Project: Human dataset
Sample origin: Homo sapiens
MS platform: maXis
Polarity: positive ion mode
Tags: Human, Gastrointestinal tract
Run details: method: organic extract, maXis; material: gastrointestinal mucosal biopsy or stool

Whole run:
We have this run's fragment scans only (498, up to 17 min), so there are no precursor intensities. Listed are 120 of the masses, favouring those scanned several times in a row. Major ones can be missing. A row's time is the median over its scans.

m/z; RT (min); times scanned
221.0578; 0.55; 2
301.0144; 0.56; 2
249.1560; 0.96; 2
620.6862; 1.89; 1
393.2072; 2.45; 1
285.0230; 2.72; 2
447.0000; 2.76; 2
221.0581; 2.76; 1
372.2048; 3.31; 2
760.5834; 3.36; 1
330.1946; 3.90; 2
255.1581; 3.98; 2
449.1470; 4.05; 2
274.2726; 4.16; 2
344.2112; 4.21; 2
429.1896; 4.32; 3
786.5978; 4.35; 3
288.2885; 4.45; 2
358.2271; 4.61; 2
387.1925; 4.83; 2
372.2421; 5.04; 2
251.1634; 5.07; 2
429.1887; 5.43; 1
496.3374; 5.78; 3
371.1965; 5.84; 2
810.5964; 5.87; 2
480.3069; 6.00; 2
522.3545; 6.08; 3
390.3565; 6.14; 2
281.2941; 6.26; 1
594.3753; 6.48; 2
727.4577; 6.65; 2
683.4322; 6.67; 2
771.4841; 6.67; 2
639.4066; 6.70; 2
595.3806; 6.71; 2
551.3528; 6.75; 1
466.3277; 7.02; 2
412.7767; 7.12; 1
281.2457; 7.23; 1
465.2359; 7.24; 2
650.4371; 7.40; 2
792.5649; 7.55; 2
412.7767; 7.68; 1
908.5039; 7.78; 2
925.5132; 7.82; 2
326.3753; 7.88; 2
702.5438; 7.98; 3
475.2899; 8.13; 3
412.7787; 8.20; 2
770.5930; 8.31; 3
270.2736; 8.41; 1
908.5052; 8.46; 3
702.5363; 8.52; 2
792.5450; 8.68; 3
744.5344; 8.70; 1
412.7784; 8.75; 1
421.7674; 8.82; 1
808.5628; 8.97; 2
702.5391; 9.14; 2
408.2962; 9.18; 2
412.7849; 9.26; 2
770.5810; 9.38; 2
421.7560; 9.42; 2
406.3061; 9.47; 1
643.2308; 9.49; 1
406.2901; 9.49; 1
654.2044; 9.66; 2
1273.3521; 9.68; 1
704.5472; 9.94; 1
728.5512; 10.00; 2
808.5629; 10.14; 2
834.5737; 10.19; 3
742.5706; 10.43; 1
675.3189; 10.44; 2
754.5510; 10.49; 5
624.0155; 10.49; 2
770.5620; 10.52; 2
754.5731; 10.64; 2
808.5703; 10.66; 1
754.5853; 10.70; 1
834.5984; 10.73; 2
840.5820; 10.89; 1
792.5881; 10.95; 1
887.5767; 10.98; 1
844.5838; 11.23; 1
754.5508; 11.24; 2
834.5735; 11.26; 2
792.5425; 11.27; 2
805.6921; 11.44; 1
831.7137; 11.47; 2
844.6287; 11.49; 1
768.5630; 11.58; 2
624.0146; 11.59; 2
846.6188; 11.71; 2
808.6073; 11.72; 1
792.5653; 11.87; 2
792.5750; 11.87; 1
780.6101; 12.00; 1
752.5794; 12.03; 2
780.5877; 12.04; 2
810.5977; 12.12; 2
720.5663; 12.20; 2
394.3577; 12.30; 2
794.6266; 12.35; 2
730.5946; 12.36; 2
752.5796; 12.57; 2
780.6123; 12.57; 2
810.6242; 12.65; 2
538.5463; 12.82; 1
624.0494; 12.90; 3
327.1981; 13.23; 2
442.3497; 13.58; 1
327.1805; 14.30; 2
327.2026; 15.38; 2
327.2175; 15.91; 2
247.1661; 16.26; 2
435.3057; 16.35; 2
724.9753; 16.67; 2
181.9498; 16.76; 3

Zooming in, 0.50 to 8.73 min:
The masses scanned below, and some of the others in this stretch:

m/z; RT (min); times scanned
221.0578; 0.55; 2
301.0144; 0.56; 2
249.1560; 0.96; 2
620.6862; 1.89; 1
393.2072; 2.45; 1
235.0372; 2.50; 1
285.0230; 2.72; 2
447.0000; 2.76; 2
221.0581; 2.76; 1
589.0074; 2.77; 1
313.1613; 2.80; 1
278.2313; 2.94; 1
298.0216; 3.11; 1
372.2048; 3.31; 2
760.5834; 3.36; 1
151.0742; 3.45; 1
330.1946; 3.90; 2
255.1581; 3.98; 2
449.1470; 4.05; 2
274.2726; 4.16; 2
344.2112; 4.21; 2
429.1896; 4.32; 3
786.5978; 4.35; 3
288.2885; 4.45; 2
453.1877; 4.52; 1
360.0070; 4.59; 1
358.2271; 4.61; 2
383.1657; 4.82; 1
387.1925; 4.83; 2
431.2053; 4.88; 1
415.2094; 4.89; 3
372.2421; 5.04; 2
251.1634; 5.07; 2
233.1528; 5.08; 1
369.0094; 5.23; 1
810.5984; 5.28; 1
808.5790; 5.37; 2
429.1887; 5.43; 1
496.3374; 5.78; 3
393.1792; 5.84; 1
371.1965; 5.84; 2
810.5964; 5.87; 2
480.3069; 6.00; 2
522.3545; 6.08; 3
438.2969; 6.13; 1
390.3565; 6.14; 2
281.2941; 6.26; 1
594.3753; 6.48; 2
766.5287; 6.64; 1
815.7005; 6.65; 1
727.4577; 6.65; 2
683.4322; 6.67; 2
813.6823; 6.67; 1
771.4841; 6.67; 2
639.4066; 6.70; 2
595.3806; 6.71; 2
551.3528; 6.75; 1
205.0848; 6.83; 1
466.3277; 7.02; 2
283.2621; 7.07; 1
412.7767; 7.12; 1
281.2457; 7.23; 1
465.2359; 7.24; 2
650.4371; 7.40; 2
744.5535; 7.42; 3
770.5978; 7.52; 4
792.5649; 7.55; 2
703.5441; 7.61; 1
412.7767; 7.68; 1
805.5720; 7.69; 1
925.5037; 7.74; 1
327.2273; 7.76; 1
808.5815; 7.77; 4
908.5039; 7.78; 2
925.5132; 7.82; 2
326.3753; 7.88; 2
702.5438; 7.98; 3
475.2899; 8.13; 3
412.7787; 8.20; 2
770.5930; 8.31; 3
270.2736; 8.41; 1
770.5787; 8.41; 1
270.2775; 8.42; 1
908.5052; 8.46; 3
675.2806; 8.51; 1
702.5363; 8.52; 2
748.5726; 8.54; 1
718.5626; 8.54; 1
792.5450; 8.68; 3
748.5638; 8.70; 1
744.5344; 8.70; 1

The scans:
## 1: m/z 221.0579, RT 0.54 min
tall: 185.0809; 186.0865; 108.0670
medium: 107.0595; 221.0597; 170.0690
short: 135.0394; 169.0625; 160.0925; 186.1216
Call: C10H10ClN4+; most likely C10H9ClN4 as [M+H]+. No structure assigned.
Peak formulas, by exact mass: 107.0595 C6H7N2+; 185.0809 C10H9N4+; 221.0597 precursor

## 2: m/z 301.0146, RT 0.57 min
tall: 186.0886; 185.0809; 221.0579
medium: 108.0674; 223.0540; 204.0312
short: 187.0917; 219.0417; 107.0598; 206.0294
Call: Losses from the precursor: SO3 to 221.0579. Formula candidates: C10H10ClN4O3S+ 0.13. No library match.

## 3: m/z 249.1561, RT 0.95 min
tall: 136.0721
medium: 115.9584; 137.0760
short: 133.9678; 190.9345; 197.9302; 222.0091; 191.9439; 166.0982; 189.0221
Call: Best ion formula, uncertain: C12H22N2NaO2+. Another ion of the same compound would help confirm this.
Peak formulas, by exact mass: 136.0721 C6H11NNaO+

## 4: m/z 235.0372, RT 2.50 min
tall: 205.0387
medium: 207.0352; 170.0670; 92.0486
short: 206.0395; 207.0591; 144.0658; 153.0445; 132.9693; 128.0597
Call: Formula candidates: C7H11N2O5S+ 0.19. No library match.

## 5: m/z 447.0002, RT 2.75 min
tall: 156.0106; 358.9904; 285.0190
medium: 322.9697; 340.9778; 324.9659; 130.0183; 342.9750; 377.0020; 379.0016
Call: Reads as metal adduct ion.

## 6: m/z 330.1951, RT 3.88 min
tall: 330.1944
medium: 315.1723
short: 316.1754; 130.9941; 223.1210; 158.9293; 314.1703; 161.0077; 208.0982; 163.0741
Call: [M+H]+ of C22H23N3; best candidate, uncertain: new fuchsin free base, CC1=CC(=C(c2ccc(N)c(C)c2)c2ccc(N)c(C)c2)C=CC1=N.

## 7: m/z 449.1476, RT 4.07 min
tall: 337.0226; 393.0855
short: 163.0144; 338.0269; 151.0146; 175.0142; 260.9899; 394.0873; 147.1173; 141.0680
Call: Losses from the precursor: C4H8 to 393.0855. By mass alone: 147.1173 C11H15+. No confident formula. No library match.

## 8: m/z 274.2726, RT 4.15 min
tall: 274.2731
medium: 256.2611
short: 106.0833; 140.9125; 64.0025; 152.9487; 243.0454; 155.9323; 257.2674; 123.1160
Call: Best ion formula, uncertain: C16H36NO2+.

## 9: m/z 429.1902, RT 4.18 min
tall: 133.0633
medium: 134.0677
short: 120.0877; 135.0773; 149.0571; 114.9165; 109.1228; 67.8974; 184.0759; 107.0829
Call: Best ion formula, uncertain: C24H29O7+.
Peak formulas, by exact mass: 133.0633 C9H9O+

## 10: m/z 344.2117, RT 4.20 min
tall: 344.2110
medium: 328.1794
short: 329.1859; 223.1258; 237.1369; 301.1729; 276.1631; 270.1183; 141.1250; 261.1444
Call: C23H26N3+; most likely C23H25N3 as [M+H]+. No structure assigned.
Peak formulas, by exact mass: 237.1369 C16H17N2+; 328.1794 C22H22N3+; 344.2110 precursor
Structure candidates for C23H25N3 [M+H]+, most likely first: Methyl violet 2B free base, CN(C)c1ccc(C(=C2C=CC(=N)C=C2)c2ccc(N(C)C)cc2)cc1, p=0.37; not listed, p=0.63

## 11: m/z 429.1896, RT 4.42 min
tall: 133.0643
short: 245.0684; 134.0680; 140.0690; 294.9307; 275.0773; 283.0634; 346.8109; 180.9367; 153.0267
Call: Best ion formula, uncertain: C24H29O7+. This scan alone may not settle the call.
Peak formulas, by exact mass: 133.0643 C9H9O+

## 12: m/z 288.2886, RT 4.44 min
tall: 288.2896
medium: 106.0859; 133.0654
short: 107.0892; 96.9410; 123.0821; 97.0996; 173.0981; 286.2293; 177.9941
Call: Best ion formula, uncertain: C17H38NO2+.

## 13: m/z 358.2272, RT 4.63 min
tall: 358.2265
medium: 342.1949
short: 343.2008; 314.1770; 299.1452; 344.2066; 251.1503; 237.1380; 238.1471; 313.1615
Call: [M]+ of C24H28N3; best candidate, uncertain: CNc1ccc(C(=C2C=CC(=[N+](C)C)C=C2)c2ccc(N(C)C)cc2)cc1.
Peak formulas, by exact mass: 237.1380 C16H17N2+; 342.1949 C23H24N3+; 358.2265 precursor
Structure candidates for C24H28N3 [M]+, most likely first: CNc1ccc(C(=C2C=CC(=[N+](C)C)C=C2)c2ccc(N(C)C)cc2)cc1, p=0.54; not listed, p=0.46

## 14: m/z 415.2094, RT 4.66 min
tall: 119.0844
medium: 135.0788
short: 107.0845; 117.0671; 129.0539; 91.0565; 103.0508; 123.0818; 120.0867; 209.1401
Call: Best ion formula, uncertain: C24H31O6+.
Peak formulas, by exact mass: 107.0845 C8H11+; 119.0844 C9H11+; 129.0539 C6H9O3+; 135.0788 C9H11O+
Structure candidates for C24H32O7 [M+H-H2O]+, most likely first: COCC(Cc1ccc(OC)c(OC)c1)C(COC)Cc1cc(OC)c2c(c1)OCO2, p=0.13; not listed, p=0.87

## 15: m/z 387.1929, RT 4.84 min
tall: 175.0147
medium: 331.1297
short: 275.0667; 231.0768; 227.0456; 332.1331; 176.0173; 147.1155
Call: Best ion formula, uncertain: C19H32O6P+.
Peak formulas, by exact mass: 175.0147 C6H8O4P+; 227.0456 C10H12O4P+; 231.0768 C10H16O4P+; 275.0667 C11H16O6P+; 331.1297 C15H24O6P+
Structure candidates for C19H31O6P [M+H]+, most likely first: CC(C)(C)c1ccc(OP2(=O)OCC(CO)(CO)CO2)c(C(C)(C)C)c1 (in silico), p=0.18; not listed, p=0.82

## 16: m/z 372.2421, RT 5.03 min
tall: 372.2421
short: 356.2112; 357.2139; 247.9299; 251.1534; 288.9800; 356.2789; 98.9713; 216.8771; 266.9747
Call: Ion formula C25H30N3+; adduct and structure open.

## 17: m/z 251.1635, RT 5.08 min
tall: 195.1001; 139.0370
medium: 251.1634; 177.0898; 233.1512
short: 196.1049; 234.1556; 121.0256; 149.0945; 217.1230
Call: C15H23O3+; most likely C15H22O3 as [M+H]+. No structure assigned. This scan alone may not settle the call.
Peak formulas, by exact mass: 149.0945 C10H13O+; 177.0898 C11H13O2+; 195.1001 C11H15O3+; 217.1230 C14H17O2+; 233.1512 C15H21O2+; 251.1634 precursor

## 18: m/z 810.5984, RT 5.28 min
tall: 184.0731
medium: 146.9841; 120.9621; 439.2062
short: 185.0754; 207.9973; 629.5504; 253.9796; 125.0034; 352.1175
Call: Likely the lipid PC 38:4 (C46H84NO8P, [M+H]+).
Peak formulas, by exact mass: 146.9841 C4H4O4P+; 629.5504 C41H73O4+

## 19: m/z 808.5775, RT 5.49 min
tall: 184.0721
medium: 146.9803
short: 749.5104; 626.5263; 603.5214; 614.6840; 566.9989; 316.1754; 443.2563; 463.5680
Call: No confident formula. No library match.

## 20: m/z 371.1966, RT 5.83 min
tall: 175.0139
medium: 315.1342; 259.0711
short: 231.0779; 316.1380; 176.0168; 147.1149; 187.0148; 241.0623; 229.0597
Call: C19H32O5P+; most likely C19H31O5P as [M+H]+. No structure assigned.
Peak formulas, by exact mass: 175.0139 C6H8O4P+; 187.0148 C7H8O4P+; 231.0779 C10H16O4P+; 259.0711 C11H16O5P+; 315.1342 C15H24O5P+
Structure candidates for C19H31O5P [M+H]+, most likely first: CC1(CO)COP(=O)(Oc2ccc(C(C)(C)C)cc2C(C)(C)C)OC1 (in silico), p=0.15; not listed, p=0.85

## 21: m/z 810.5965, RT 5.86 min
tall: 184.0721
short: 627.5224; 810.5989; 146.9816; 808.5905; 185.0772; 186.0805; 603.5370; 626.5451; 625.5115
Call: Likely the lipid PC 38:4 (C46H84NO8P, [M+H]+).
Peak formulas, by exact mass: 603.5370 C39H71O4+; 625.5115 C34H74O7P+; 810.5989 precursor

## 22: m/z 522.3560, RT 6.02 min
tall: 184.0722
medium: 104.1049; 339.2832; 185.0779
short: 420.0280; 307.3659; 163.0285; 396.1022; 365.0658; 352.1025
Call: Best ion formula, uncertain: C26H53NO7P+.

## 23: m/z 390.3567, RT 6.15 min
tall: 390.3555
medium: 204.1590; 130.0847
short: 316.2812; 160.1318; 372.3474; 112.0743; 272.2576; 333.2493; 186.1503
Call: Best ion formula, uncertain: C22H48NO4+.
Peak formulas, by exact mass: 112.0743 C6H10NO+; 130.0847 C6H12NO2+; 160.1318 C8H18NO2+; 204.1590 C10H22NO3+; 272.2576 C16H34NO2+; 316.2812 C18H38NO3+; 372.3474 C22H46NO3+; 390.3555 precursor

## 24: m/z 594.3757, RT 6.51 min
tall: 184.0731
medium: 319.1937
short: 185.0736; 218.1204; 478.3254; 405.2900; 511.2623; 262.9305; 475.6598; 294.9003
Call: Best ion formula, uncertain: C29H57NO9P+.
Peak formulas, by exact mass: 478.3254 C24H49NO6P+

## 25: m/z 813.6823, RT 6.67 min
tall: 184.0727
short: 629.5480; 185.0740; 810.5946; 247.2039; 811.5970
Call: C47H94N2O6P+; most likely C47H93N2O6P as [M+H]+. No structure assigned. Class: Sphingolipids.

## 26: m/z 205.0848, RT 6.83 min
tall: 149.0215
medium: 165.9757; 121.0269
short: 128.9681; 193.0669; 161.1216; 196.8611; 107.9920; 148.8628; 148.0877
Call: Best ion formula, uncertain: C12H13O3+. Some main peaks are unassigned, so the spectrum may be mixed.

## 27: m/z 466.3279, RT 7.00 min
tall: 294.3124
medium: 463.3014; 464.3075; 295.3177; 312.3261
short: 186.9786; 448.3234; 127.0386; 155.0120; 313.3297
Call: Likely the lipid LPE O-18:1 (C23H48NO6P, [M+H]+).
Peak formulas, by exact mass: 127.0386 C6H7O3+; 294.3124 C20H40N+; 312.3261 C20H42NO+

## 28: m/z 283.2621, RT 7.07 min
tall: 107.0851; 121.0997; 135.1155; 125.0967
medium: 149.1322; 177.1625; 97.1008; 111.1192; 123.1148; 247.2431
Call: Ion formula C18H35O2+; adduct and structure open.

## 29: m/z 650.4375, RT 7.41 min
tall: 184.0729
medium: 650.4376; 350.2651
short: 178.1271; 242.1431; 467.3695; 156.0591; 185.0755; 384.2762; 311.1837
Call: Likely the lipid PC 25:1;O (C33H64NO9P, [M+H]+).
Peak formulas, by exact mass: 311.1837 C17H27O5+; 384.2762 C21H38NO5+; 467.3695 C28H51O5+; 650.4376 precursor

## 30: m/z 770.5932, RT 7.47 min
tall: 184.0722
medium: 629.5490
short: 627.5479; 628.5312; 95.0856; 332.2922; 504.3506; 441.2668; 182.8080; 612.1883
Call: By mass alone: 95.0856 C7H11+. No confident formula. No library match.

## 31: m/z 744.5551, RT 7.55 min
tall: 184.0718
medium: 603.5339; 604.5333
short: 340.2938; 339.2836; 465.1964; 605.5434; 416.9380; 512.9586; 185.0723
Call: Best ion formula, uncertain: C41H79NO8P+. Class: Glycerophospholipids.
Peak formulas, by exact mass: 603.5339 C39H71O4+

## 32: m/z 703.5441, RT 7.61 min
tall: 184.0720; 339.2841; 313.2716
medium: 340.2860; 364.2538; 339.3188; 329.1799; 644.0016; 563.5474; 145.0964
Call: Tentatively the lipid PE O-34:2 (C39H76NO7P, [M+H]+). What was isolated is the M+1 isotope of that ion.

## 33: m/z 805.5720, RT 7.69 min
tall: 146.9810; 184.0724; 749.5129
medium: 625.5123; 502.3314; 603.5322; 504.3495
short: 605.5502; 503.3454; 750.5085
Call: Losses from the precursor: C4H8 to 749.5129, C6H12O6 to 625.5123. No confident formula. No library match.

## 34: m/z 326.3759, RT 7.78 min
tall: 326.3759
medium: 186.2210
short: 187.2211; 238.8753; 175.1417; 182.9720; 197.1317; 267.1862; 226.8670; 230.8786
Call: [M]+ of C22H48N; a weak lead is Didecyl-dimethylammonium, CCCCCCCCCC[N+](C)(C)CCCCCCCCCC or something close to it.

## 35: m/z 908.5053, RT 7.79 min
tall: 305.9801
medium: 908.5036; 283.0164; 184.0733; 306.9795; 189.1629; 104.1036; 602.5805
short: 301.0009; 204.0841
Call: No confident formula. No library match.

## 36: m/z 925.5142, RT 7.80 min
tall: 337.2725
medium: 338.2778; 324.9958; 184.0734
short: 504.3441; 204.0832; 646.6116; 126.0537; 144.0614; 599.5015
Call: [M+H]+ of C45H82O15P2; a weak lead is CCCCCC=CCC=CCCCCCCCC(=O)OCC(O)COP(=O)(O)OCC(O)COP(=O)(O)OCC(O)COC(=O)CCCCCCCC=CCC=CCCCCC or something close to it.
Peak formulas, by exact mass: 337.2725 C21H37O3+
Structure candidates for C45H82O15P2 [M+H]+, most likely first: CCCCCC=CCC=CCCCCCCCC(=O)OCC(O)COP(=O)(O)OCC(O)COP(=O)(O)OCC(O)COC(=O)CCCCCCCC=CCC=CCCCCC, p=0.43; not listed, p=0.57

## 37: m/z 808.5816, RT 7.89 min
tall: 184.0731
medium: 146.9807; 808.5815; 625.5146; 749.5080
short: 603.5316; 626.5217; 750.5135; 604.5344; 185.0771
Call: Best ion formula, uncertain: C44H84NNaO8P+. Another ion of the same compound would help confirm this.
Peak formulas, by exact mass: 146.9807 C2H5NaO4P+; 749.5080 C41H75NaO8P+

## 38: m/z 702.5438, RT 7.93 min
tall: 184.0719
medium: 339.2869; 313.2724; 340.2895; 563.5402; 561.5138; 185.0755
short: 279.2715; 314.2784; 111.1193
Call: Best ion formula, uncertain: C39H77NO7P+. Class: Glycerophospholipids.
Peak formulas, by exact mass: 313.2724 C19H37O3+; 339.2869 C21H39O3+; 563.5402 C37H71O3+

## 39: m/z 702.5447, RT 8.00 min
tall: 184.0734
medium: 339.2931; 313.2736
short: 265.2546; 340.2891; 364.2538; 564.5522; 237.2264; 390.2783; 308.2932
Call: Best ion formula, uncertain: C39H77NO7P+. Class: Glycerophospholipids.
Peak formulas, by exact mass: 308.2932 C20H38NO+; 313.2736 C19H37O3+; 390.2783 C20H41NO4P+

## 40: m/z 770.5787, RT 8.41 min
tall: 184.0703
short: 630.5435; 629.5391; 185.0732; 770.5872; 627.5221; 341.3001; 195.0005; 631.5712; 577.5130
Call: Tentatively the lipid SM 37:5;O3 (C42H77N2O7P, [M+NH4]+).

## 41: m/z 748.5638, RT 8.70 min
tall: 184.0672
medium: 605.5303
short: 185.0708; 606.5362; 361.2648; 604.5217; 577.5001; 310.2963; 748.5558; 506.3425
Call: Best ion formula, uncertain: C44H79NO6P+. Some main peaks are unassigned, so the spectrum may be mixed.

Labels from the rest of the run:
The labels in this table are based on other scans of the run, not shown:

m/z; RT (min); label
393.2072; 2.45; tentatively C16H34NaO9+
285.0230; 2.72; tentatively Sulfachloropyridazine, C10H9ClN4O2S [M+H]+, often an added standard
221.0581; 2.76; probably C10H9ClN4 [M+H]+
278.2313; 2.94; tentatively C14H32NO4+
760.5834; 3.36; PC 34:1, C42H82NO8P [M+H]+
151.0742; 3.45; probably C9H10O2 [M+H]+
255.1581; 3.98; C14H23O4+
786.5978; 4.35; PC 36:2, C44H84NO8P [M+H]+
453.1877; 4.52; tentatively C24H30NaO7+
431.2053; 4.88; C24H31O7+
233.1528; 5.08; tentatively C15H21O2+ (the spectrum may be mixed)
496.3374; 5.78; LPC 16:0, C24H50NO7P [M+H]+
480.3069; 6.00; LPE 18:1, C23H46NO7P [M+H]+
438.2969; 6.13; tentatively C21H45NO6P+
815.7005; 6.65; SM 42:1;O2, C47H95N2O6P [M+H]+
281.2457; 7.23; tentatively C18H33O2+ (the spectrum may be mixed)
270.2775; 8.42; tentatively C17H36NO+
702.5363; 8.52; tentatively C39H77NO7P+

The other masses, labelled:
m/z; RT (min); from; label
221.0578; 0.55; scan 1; probably C10H9ClN4 [M+H]+
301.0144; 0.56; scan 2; not assigned
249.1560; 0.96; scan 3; tentatively C12H22N2NaO2+
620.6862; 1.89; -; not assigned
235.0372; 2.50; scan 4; not assigned
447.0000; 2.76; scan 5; probably a metal adduct ion
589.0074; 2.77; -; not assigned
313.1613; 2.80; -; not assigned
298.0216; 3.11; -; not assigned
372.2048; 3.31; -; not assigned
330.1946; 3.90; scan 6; tentatively new fuchsin free base, C22H23N3 [M+H]+, usually a lab contaminant
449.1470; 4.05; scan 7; not assigned
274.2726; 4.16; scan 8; tentatively C16H36NO2+
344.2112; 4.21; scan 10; probably C23H25N3 [M+H]+
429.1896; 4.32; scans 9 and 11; tentatively C24H29O7+
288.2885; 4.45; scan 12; tentatively C17H38NO2+
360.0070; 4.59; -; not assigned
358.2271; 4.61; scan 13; tentatively CNc1ccc(C(=C2C=CC(=[N+](C)C)C=C2)c2ccc(N(C)C)cc2)cc1, C24H28N3 [M]+, usually a lab contaminant
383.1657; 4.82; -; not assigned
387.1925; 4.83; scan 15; tentatively C19H32O6P+
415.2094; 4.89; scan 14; tentatively C24H31O6+
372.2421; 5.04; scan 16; probably C25H30N3+
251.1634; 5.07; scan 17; probably C15H22O3 [M+H]+
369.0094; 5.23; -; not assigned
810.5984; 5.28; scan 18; likely PC 38:4, C46H84NO8P [M+H]+
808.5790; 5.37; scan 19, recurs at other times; not assigned (perhaps background, or a peak's tail)
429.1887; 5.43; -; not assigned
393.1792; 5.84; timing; probably [M+Na]+ of the molecule that gives 371.1965 (C19H31O5P)
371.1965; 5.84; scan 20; probably C19H31O5P [M+H]+
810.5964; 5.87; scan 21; likely PC 38:4, C46H84NO8P [M+H]+
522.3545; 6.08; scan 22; tentatively C26H53NO7P+
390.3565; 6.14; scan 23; tentatively C22H48NO4+
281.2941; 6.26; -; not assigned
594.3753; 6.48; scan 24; tentatively C29H57NO9P+
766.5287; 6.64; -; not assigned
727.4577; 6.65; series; probably an ethoxylated polymer, in a series with steps of C2H4O
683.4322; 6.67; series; probably an ethoxylated polymer, in a series with steps of C2H4O
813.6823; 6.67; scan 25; probably C47H93N2O6P [M+H]+
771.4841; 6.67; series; probably an ethoxylated polymer, in a series with steps of C2H4O
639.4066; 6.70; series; probably an ethoxylated polymer, in a series with steps of C2H4O
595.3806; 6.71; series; probably an ethoxylated polymer, in a series with steps of C2H4O
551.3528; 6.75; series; probably an ethoxylated polymer, in a series with steps of C2H4O
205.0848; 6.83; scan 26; tentatively C12H13O3+ (the spectrum may be mixed)
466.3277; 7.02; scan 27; likely LPE O-18:1, C23H48NO6P [M+H]+
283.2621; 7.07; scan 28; probably C18H35O2+
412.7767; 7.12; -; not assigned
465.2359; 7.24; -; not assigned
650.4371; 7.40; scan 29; likely PC 25:1;O, C33H64NO9P [M+H]+
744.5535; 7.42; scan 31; tentatively C41H79NO8P+
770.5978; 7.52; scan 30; not assigned
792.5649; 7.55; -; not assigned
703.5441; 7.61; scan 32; perhaps an isotope peak of C39H77NO7P+
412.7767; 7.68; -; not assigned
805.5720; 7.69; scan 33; not assigned
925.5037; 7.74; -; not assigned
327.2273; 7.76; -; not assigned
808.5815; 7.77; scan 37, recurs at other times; tentatively C44H84NNaO8P+ (perhaps background, or a peak's tail)
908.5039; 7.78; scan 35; not assigned
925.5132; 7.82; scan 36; tentatively CCCCCC=CCC=CCCCCCCCC(=O)OCC(O)COP(=O)(O)OCC(O)COP(=O)(O)OCC(O)COC(=O)CCCCCCCC=CCC=CCCCCC or an isomer, C45H82O15P2 [M+H]+
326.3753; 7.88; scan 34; tentatively Didecyl-dimethylammonium or an isomer, C22H48N [M]+, usually a lab contaminant
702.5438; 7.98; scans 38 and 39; tentatively C39H77NO7P+
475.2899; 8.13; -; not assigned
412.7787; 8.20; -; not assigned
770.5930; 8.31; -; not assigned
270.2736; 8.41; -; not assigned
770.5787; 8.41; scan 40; tentatively SM 37:5;O3, C42H77N2O7P [M+NH4]+
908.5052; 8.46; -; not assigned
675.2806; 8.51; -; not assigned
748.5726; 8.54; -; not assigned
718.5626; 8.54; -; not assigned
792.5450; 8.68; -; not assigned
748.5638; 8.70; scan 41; tentatively C44H79NO6P+ (the spectrum may be mixed)
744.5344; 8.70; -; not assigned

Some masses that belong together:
- At 5.84 min, 2 masses probably come from one molecule, C19H31O5P: 371.1965 [M+H]+ and 393.1792 [M+Na]+.